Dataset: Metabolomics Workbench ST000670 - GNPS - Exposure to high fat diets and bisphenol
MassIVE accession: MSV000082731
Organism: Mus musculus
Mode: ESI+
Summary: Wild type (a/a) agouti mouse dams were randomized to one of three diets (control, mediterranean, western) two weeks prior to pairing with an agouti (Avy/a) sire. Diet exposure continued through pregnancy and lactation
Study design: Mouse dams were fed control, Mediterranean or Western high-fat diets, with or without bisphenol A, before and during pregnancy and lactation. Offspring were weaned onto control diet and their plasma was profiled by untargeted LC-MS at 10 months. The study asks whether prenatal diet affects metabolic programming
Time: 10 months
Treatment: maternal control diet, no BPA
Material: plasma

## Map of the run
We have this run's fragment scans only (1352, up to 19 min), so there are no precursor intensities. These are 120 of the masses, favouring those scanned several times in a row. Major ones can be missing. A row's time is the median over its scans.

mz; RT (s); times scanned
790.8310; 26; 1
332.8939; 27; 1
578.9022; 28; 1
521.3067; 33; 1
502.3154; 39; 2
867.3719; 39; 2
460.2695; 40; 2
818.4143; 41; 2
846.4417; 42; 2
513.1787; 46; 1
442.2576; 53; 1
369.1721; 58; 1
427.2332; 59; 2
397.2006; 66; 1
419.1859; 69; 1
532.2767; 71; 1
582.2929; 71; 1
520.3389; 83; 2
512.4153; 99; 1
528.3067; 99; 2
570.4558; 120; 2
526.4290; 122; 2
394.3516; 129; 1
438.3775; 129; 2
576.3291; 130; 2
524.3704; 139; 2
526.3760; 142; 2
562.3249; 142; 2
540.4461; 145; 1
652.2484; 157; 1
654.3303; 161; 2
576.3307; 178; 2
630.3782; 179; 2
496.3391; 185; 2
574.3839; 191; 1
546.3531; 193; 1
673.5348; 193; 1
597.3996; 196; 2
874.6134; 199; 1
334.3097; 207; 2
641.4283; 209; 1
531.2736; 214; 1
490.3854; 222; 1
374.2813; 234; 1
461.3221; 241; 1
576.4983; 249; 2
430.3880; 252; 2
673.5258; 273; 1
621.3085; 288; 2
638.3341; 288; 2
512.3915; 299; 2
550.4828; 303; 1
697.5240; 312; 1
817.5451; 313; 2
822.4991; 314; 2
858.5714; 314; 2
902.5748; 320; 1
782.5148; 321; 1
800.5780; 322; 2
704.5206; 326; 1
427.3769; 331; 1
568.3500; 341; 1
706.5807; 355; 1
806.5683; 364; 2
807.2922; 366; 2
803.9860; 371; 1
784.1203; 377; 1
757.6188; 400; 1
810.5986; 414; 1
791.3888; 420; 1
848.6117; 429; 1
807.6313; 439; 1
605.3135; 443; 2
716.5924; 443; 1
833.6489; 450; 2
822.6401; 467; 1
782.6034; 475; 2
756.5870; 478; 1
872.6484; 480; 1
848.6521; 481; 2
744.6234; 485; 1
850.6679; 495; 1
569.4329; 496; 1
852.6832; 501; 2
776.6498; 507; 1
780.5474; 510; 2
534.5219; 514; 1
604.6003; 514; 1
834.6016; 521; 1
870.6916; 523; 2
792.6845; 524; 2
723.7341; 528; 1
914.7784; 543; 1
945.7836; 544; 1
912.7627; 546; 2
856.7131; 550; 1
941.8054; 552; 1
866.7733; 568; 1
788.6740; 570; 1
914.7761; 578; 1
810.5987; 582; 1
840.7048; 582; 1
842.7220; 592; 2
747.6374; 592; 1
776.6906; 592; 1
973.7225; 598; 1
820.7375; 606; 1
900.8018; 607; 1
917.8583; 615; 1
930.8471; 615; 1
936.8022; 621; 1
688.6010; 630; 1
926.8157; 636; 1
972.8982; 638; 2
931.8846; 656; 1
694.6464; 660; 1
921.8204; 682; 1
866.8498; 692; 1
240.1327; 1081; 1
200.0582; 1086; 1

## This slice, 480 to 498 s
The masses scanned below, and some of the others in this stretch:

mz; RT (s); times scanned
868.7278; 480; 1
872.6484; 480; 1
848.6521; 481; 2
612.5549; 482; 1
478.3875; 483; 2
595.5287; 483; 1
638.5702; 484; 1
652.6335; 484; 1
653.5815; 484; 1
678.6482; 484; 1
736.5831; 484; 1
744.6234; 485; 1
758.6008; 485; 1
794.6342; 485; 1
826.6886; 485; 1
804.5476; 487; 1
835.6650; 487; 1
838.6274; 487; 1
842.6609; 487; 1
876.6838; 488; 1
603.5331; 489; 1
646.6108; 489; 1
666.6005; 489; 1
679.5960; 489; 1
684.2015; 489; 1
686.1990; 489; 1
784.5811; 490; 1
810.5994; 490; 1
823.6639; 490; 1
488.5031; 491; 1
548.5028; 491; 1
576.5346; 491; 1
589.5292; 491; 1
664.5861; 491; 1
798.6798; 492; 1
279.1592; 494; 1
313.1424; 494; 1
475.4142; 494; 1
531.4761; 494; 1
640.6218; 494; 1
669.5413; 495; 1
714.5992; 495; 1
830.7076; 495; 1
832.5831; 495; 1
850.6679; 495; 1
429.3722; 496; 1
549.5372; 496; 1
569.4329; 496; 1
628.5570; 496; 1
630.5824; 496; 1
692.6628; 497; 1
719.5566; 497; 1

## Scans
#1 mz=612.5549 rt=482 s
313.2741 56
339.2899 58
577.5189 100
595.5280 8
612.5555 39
Lipid: DG 16:0_18:1 (C37H70O5, [M+NH4]+).
Peak formulas, by exact mass: m/z 612.5555 C37H74NO5+ (precursor); m/z 595.5280 C37H71O5+ loss of NH3; m/z 577.5189 C37H69O4+ loss of H2O + NH3; m/z 339.2899 C21H39O3+; m/z 313.2741 C19H37O3+

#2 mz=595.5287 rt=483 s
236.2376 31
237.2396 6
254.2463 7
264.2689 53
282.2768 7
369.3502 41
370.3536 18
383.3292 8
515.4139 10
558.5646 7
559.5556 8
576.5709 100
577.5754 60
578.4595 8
Appears at about the same time as scan 1, and together they fit one molecule, C37H70O5, as [M+NH4]+ there and [M+H]+ here. That would make the ion C37H71O5+.

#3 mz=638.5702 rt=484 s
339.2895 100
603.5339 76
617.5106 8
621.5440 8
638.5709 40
diacylglycerol; DG 18:1_18:1; C39H72O5; [M+NH4]+.
Peak formulas, by exact mass: m/z 638.5709 C39H76NO5+ (precursor); m/z 621.5440 C39H73O5+ loss of NH3; m/z 603.5339 C39H71O4+ loss of H2O + NH3; m/z 339.2895 C21H39O3+

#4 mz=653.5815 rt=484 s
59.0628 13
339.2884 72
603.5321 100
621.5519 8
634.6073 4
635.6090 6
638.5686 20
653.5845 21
Likely formula C39H73NO5 ([M+NH4]+, ion C39H77N2O5+).

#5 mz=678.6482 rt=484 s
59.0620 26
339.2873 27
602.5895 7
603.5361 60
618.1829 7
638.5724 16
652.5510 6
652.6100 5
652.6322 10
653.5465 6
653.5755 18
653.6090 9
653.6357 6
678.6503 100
Likely inorganic or metal-containing ion. (p = 0.65)

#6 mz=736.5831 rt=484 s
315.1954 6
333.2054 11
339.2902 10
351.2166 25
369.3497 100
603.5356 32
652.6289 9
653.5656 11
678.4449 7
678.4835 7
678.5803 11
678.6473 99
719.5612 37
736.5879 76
Likely formula C47H74O5 ([M+NH4]+, ion C47H78NO5+). A better scan would help confirm this. (p = 0.85).
Peak formulas, by exact mass: m/z 736.5879 C47H78NO5+ (precursor); m/z 719.5612 C47H75O5+ loss of NH3; m/z 678.5803 C45H76NO3+ loss of C2H2O2; m/z 603.5356 C39H71O4+; m/z 369.3497 C27H45+; m/z 351.2166 C20H31O5+; m/z 339.2902 C21H39O3+; m/z 333.2054 C20H29O4+; m/z 315.1954 C20H27O3+

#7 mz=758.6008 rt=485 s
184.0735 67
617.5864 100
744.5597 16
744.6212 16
Best ion formula, uncertain: C43H85NO7P+. (p = 0.63).
Peak formulas, by exact mass: m/z 617.5864 C41H77O3+; m/z 184.0735 C5H15NO4P+

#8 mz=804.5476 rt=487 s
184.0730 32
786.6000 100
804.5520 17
Best ion formula, uncertain: C44H80NNaO8P+. Much of the strong signal is not assigned to this ion.

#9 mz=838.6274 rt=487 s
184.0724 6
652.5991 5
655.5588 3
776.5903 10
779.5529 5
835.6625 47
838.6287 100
Best ion formula, uncertain: C46H90NNaO8P+.

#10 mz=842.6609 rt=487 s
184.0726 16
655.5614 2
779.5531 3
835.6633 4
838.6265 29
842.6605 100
PC 40:2, C48H92NO8P, [M+H]+; phosphatidylcholine by its class-specific fragments.
Peak formulas, by exact mass: m/z 842.6605 C48H93NO8P+ (precursor); m/z 184.0726 C5H15NO4P+

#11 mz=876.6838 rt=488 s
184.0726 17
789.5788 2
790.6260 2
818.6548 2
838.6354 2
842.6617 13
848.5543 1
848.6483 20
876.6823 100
Level 3: PC O-44:6 | C52H94NO7P | [M+H]+.
Peak formulas, by exact mass: m/z 876.6823 C52H95NO7P+ (precursor); m/z 848.6483 C50H91NO7P+ loss of C2H4; m/z 818.6548 C50H91O6P+•; m/z 790.6260 C51H85NO3P+; m/z 789.5788 C47H82O7P+ loss of C5H13N; m/z 184.0726 C5H15NO4P+

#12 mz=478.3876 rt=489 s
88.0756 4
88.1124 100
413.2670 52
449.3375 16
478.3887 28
Best ion formula, uncertain: C29H52NO4+. A better scan would help confirm this. (p = 0.87).
Peak formulas, by exact mass: m/z 478.3887 C29H52NO4+ (precursor); m/z 88.1124 C5H14N+; m/z 88.0756 C4H10NO+

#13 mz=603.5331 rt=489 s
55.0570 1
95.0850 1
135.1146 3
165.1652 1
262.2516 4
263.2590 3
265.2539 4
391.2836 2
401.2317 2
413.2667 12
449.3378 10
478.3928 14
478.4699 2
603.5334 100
Best ion formula, uncertain: C39H71O4+.

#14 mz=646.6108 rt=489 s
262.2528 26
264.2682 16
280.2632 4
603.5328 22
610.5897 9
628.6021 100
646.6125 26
Ion formula C42H80NO3+; adduct and structure open. (p = 0.99).
Peak formulas, by exact mass: m/z 646.6125 C42H80NO3+ (precursor); m/z 628.6021 C42H78NO2+ loss of H2O; m/z 610.5897 C42H76NO+ loss of 2 H2O; m/z 280.2632 C18H34NO+; m/z 264.2682 C18H34N+; m/z 262.2528 C18H32N+

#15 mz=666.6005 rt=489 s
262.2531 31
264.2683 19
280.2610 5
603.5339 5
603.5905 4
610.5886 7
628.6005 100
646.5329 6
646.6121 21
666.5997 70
Best ion formula, uncertain: C41H80NO5+.

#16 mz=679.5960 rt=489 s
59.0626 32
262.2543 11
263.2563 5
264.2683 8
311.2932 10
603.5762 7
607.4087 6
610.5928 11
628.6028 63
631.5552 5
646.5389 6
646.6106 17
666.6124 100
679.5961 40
Likely inorganic or metal-containing ion. A better scan would help confirm this. (p = 0.78)

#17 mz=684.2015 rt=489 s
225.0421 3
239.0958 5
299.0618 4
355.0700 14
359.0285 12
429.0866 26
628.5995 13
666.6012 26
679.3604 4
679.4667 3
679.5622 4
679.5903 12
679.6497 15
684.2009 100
Likely siloxane background ion. A better scan would help confirm this. (p = 0.93)

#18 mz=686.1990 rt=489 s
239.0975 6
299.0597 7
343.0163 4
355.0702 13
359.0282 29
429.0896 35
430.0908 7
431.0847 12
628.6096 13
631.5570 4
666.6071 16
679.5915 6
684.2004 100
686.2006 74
Likely siloxane background ion. (p = 0.95)

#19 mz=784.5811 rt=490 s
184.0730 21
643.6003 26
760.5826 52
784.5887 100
Best ion formula, uncertain: C44H83NO8P+.

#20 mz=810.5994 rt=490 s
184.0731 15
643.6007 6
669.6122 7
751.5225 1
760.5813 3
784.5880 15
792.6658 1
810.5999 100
[M+H]+ of PC 38:4, C46H84NO8P. (p = 0.91).
Peak formulas, by exact mass: m/z 810.5999 C46H85NO8P+ (precursor); m/z 784.5880 C44H83NO8P+ loss of C2H2; m/z 760.5813 C42H83NO8P+ loss of C4H2; m/z 643.6007 C43H79O3+; m/z 184.0731 C5H15NO4P+

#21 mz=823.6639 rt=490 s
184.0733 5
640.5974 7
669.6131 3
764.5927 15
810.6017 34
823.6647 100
Ion formula C46H93N2NaO6P+; adduct and structure open.

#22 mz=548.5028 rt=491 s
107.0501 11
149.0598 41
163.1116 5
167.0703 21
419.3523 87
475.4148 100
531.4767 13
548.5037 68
Ion formula C35H66NO3+; adduct and structure open. (p = 1.00).
Peak formulas, by exact mass: m/z 548.5037 C35H66NO3+ (precursor); m/z 531.4767 C35H63O3+ loss of NH3; m/z 475.4148 C31H55O3+ loss of C4H11N; m/z 419.3523 C27H47O3+; m/z 167.0703 C9H11O3+; m/z 163.1116 C11H15O+; m/z 149.0598 C9H9O2+; m/z 107.0501 C7H7O+

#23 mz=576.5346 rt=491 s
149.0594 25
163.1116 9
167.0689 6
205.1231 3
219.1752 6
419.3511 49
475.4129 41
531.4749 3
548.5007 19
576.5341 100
Best ion formula, uncertain: C37H70NO3+. (p = 0.80).
Peak formulas, by exact mass: m/z 576.5341 C37H70NO3+ (precursor); m/z 548.5007 C35H66NO3+ loss of C2H4; m/z 531.4749 C35H63O3+ loss of C2H7N; m/z 475.4129 C31H55O3+; m/z 419.3511 C27H47O3+; m/z 219.1752 C15H23O+; m/z 205.1231 C13H17O2+; m/z 163.1116 C11H15O+; m/z 149.0594 C9H9O2+

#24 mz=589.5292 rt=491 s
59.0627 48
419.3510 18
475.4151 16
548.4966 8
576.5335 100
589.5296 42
Ion formula C37H69N2O3+; adduct and structure open. This ion alone may not settle the call. Much of the strong signal is not assigned to this ion.

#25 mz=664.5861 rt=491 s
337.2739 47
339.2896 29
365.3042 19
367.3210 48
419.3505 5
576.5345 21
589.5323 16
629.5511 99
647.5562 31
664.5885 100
Ion formula C41H78NO5+; adduct and structure open. (p = 1.00).
Peak formulas, by exact mass: m/z 664.5885 C41H78NO5+ (precursor); m/z 629.5511 C41H73O4+ loss of H2O + NH3; m/z 576.5345 C37H70NO3+ loss of C4H8O2; m/z 419.3505 C27H47O3+; m/z 367.3210 C23H43O3+; m/z 365.3042 C23H41O3+; m/z 339.2896 C21H39O3+; m/z 337.2739 C21H37O3+

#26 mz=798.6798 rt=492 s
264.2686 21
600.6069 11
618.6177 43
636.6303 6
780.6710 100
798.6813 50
Likely formula C47H91NO8 ([M+H]+, ion C47H92NO8+). (p = 1.00).
Peak formulas, by exact mass: m/z 798.6813 C47H92NO8+ (precursor); m/z 780.6710 C47H90NO7+ loss of H2O; m/z 636.6303 C41H82NO3+; m/z 618.6177 C41H80NO2+; m/z 600.6069 C41H78NO+; m/z 264.2686 C18H34N+

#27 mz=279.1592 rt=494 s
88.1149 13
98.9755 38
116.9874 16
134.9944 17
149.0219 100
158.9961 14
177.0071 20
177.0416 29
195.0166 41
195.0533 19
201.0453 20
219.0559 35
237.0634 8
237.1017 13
Ion formula C16H23O4+; adduct and structure open. Possibly formed in the source. Much of the strong signal is not assigned to this ion.

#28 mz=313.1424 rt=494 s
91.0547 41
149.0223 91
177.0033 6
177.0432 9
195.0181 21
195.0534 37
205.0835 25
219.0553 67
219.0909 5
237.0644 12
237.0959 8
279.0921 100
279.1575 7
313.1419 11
Best ion formula, uncertain: C19H21O4+. Much of the strong signal is not assigned to this ion.

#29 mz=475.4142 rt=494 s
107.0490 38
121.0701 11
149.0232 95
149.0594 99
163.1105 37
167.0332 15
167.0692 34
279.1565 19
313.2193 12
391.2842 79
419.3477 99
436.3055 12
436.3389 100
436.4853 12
Best ion formula, uncertain: C31H55O3+. A better scan would help confirm this. Much of the strong signal is not assigned to this ion.

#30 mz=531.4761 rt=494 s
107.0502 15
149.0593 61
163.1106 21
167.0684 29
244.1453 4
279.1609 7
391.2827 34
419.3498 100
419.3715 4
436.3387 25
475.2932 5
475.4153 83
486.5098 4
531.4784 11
[M+H]+ of C35H62O3; probably Irganox 1076, CCCCCCCCCCCCCCCCCCOC(=O)CCc1cc(C(C)(C)C)c(O)c(C(C)(C)C)c1 or a near isomer. A better scan would help confirm this. (p = 0.77).
Peak formulas, by exact mass: m/z 531.4784 C35H63O3+ (precursor); m/z 475.4153 C31H55O3+ loss of C4H8; m/z 419.3498 C27H47O3+; m/z 149.0593 C9H9O2+
Possible structures for C35H62O3 [M+H]+ (probability): Irganox 1076, CCCCCCCCCCCCCCCCCCOC(=O)CCc1cc(C(C)(C)C)c(O)c(C(C)(C)C)c1: 34%; octadecyl 3-(2,3-ditert-butyl-4-hydroxyphenyl)propanoate, CCCCCCCCCCCCCCCCCCOC(=O)CCc1ccc(O)c(C(C)(C)C)c1C(C)(C)C: 4%; octadecyl 3-(2,6-ditert-butyl-4-hydroxyphenyl)propanoate, CCCCCCCCCCCCCCCCCCOC(=O)CCc1c(C(C)(C)C)cc(O)cc1C(C)(C)C: 4%; something else: 58%

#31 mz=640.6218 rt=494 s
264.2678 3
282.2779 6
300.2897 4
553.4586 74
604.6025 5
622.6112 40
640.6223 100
Ion formula C40H82NO4+; adduct and structure open.

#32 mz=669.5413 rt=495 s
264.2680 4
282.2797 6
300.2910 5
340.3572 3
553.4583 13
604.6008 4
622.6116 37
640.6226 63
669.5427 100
Ion formula C41H74NaO5+; adduct and structure open. This ion alone may not settle the call.

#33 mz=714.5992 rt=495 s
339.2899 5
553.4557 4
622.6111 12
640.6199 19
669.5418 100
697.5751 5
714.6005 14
Best ion formula, uncertain: C45H80NO5+.
Peak formulas, by exact mass: m/z 714.6005 C45H80NO5+ (precursor); m/z 697.5751 C45H77O5+ loss of NH3; m/z 669.5418 C43H73O5+ loss of C2H7N; m/z 339.2899 C21H39O3+

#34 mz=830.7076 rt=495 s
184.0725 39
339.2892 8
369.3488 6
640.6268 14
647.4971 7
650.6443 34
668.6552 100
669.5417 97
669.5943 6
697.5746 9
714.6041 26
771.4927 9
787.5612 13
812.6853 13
Precursor loses C6H10O5 to 668.6552, C6H12O6 to 650.6443.

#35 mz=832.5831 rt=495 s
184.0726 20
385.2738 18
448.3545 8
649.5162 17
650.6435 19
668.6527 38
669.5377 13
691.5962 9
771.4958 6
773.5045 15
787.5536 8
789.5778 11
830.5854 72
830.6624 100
Best ion formula, uncertain: C48H83NO8P+.

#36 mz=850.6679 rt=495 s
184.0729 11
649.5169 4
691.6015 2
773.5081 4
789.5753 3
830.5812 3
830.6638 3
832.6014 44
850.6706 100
Best ion formula, uncertain: C50H93NO7P+. A better scan would help confirm this.

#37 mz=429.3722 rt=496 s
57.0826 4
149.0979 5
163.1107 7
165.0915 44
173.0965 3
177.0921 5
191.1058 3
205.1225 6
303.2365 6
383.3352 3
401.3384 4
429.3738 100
Best ion formula, uncertain: C29H49O2+. A better scan would help confirm this. (p = 0.80).
Peak formulas, by exact mass: m/z 429.3738 C29H49O2+ (precursor); m/z 205.1225 C13H17O2+; m/z 191.1058 C12H15O2+; m/z 173.0965 C12H13O+; m/z 165.0915 C10H13O2+

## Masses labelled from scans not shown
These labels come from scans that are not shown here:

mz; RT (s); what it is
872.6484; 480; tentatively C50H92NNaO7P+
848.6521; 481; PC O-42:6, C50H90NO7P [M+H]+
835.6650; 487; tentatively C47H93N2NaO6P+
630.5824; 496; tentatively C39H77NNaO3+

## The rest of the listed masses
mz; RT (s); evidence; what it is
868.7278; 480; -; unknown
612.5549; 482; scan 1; DG 16:0_18:1, C37H70O5 [M+NH4]+
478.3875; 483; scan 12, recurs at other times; tentatively C29H52NO4+ (perhaps background, or a peak's tail)
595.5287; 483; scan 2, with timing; probably [M+H]+ of the molecule that gives 612.5549 (DG 16:0_18:1)
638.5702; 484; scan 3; DG 18:1_18:1, C39H72O5 [M+NH4]+
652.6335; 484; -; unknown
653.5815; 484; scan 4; probably C39H73NO5 [M+NH4]+
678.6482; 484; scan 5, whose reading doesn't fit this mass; unknown
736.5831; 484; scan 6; probably C47H74O5 [M+NH4]+
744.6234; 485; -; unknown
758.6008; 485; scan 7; tentatively C43H85NO7P+
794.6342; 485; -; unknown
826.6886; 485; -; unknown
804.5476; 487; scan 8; tentatively C44H80NNaO8P+ (the spectrum may be mixed)
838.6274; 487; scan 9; tentatively C46H90NNaO8P+
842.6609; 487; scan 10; PC 40:2, C48H92NO8P [M+H]+
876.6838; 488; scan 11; PC O-44:6, C52H94NO7P [M+H]+
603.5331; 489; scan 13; tentatively C39H71O4+
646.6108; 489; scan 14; C42H80NO3+
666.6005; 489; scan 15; tentatively C41H80NO5+
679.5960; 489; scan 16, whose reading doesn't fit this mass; unknown
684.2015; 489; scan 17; probably a siloxane background ion
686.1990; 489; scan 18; probably a siloxane background ion
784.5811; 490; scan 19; tentatively C44H83NO8P+
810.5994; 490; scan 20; PC 38:4, C46H84NO8P [M+H]+
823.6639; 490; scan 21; probably C46H93N2NaO6P+
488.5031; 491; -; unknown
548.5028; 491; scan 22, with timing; probably [M+NH4]+ of the molecule that gives 531.4761 (likely Irganox 1076 or an isomer), usually a lab contaminant
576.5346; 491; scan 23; tentatively C37H70NO3+
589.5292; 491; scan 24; probably C37H69N2O3+ (the spectrum may be mixed)
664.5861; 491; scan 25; C41H78NO5+
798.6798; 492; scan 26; probably C47H91NO8 [M+H]+
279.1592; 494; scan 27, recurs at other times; probably C16H23O4+ (the spectrum may be mixed) (perhaps background, or a peak's tail)
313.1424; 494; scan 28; tentatively C19H21O4+ (the spectrum may be mixed)
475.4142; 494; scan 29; tentatively C31H55O3+ (the spectrum may be mixed)
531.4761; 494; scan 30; likely Irganox 1076 or an isomer, C35H62O3 [M+H]+, usually a lab contaminant
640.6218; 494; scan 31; probably C40H82NO4+
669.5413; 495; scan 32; probably C41H74NaO5+
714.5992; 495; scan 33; tentatively C45H80NO5+
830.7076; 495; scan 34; unknown
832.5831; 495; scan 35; tentatively C48H83NO8P+
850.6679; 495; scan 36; tentatively C50H93NO7P+
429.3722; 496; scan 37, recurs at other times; tentatively C29H49O2+ (perhaps background, or a peak's tail)
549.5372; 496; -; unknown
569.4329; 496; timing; probably [M+K]+ of the molecule that gives 531.4761 (likely Irganox 1076 or an isomer), usually a lab contaminant
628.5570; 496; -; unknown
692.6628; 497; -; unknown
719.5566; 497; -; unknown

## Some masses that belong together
- At 482 s, 2 masses probably come from one molecule, DG 16:0_18:1 (C37H70O5): 612.5549 [M+NH4]+ and 595.5287 [M+H]+.
- At 494 s, 3 masses probably come from one molecule, likely Irganox 1076 or an isomer (C35H62O3), usually a lab contaminant: 531.4761 [M+H]+, 548.5028 [M+NH4]+ and 569.4329 [M+K]+.